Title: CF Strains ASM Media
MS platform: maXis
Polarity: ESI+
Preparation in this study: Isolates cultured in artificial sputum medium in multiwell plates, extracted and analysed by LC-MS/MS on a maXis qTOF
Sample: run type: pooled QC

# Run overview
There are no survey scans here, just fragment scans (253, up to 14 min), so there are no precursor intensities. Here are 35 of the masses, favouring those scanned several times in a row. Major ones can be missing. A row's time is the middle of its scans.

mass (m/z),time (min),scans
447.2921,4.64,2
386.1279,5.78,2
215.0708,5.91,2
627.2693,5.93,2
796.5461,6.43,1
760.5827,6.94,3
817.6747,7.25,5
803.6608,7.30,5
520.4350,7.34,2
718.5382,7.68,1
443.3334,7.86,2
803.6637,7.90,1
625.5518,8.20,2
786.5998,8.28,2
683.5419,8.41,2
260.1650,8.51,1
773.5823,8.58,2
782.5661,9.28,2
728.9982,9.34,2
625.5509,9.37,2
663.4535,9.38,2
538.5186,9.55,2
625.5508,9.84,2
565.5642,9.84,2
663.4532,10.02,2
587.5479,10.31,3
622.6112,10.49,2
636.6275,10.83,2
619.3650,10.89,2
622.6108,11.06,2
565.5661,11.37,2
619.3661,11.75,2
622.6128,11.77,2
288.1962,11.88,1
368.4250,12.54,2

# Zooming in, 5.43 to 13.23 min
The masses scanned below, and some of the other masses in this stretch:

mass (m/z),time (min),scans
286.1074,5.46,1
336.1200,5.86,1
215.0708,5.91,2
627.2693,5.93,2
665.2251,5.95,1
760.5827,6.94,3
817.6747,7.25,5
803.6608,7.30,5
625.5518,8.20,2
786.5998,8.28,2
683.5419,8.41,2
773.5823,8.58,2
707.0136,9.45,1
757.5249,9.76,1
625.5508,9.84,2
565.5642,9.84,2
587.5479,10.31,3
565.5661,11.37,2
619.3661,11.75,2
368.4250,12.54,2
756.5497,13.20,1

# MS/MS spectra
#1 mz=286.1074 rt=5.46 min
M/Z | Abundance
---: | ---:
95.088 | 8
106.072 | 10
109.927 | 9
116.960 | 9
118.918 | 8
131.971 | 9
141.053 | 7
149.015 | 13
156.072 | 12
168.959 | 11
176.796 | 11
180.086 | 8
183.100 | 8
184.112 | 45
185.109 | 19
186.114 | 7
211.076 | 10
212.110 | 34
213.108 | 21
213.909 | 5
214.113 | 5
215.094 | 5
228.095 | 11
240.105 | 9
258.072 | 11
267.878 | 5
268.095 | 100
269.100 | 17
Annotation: Likely formula C16H15NO4 ([M+H]+, ion C16H16NO4+). Some main peaks are unassigned, so the spectrum may be mixed.

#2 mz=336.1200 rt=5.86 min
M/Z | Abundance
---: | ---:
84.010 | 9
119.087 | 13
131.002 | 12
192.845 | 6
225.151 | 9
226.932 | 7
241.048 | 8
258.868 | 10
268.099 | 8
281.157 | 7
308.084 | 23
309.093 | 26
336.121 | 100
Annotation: Tentative composition C18H19NNaO4+.

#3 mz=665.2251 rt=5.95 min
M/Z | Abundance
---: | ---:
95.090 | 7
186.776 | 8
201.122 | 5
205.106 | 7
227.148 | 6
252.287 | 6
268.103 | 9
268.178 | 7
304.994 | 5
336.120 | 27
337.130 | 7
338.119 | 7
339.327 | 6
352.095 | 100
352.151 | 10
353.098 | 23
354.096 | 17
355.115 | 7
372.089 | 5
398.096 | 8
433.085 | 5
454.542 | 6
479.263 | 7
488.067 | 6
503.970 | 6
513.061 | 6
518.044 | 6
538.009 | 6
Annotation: Tentative composition C36H38KN2O8+. Another ion of the same compound would help confirm this.
Peak formulas, by exact mass:
433.085: C26H18KO4+
398.096: C26H17KNO+
372.089: C22H14NO5+
352.151: C16H27KNO5+
336.120: C15H23KNO5+
268.103: C9H18NO8+
205.106: C9H17O5+
201.122: C9H17N2O3+

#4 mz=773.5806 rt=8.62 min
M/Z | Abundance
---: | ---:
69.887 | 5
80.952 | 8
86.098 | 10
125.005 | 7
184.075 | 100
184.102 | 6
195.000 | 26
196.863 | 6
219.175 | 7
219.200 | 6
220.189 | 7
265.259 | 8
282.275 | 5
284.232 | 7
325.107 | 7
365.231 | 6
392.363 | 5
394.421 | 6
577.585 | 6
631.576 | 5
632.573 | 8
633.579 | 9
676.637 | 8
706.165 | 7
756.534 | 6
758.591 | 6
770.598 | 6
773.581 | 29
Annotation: Likely formula C42H78NO8P ([M+NH4]+, ion C42H82N2O8P+). Class: Glycerophospholipids.
Peak formulas, by exact mass:
632.573: C37H79NO4P+
219.175: C15H23O+

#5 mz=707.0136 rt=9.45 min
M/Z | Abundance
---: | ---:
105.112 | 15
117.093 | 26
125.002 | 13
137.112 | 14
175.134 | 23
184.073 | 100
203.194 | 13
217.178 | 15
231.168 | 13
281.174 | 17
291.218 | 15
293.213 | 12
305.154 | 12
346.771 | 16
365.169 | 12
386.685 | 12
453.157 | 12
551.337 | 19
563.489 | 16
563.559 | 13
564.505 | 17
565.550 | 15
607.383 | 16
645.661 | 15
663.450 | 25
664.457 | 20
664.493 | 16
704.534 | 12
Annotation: Fragments with one fitting formula: 105.112 C3H13N4+. No formula scored well. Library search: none.

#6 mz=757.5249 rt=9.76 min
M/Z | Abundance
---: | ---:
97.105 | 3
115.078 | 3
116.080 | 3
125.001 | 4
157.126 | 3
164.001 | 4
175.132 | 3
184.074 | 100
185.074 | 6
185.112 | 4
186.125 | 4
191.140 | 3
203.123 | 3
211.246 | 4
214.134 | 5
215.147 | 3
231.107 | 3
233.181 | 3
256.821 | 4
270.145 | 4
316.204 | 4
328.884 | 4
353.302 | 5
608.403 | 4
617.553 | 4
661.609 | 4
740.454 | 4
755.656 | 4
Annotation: Tentative composition C39H79KN2O7P+. Another ion of the same compound would help confirm this.

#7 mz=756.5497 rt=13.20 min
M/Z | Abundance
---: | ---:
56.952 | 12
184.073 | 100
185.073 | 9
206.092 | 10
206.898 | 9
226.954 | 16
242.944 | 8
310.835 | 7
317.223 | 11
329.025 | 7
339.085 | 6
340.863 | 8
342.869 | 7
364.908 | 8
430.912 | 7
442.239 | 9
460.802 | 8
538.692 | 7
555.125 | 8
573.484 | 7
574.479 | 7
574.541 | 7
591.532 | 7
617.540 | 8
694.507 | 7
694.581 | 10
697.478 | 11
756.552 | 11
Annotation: Probably PC 34:3, C42H78NO8P, as [M+H]+.
Peak formulas, by exact mass:
756.552: C42H79NO8P+ (precursor)
697.478: C39H70O8P+ (C3H9N lost)
591.532: C38H71O4+
574.541: C34H72NO5+
442.239: C22H37NO6P+
317.223: C17H34O3P+
184.073: C5H15NO4P+

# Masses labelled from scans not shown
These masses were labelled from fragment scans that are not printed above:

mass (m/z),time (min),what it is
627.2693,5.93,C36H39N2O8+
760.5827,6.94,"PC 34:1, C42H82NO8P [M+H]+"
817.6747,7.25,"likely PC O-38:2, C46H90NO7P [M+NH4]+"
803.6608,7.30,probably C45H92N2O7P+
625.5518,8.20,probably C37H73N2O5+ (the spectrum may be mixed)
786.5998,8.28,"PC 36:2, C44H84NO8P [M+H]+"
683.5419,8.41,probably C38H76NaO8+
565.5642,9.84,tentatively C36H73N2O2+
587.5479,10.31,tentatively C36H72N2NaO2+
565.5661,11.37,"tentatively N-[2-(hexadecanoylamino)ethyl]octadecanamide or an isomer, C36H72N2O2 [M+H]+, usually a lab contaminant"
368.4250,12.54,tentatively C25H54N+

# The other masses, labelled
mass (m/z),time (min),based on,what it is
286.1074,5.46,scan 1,probably C16H15NO4 [M+H]+ (the spectrum may be mixed)
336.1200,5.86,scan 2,tentatively C18H19NNaO4+
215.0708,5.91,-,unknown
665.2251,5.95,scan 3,tentatively C36H38KN2O8+
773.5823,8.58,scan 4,probably C42H78NO8P [M+NH4]+
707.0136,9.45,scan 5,unknown
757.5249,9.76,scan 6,tentatively C39H79KN2O7P+
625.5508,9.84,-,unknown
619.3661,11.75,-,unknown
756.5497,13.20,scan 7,"likely PC 34:3, C42H78NO8P [M+H]+"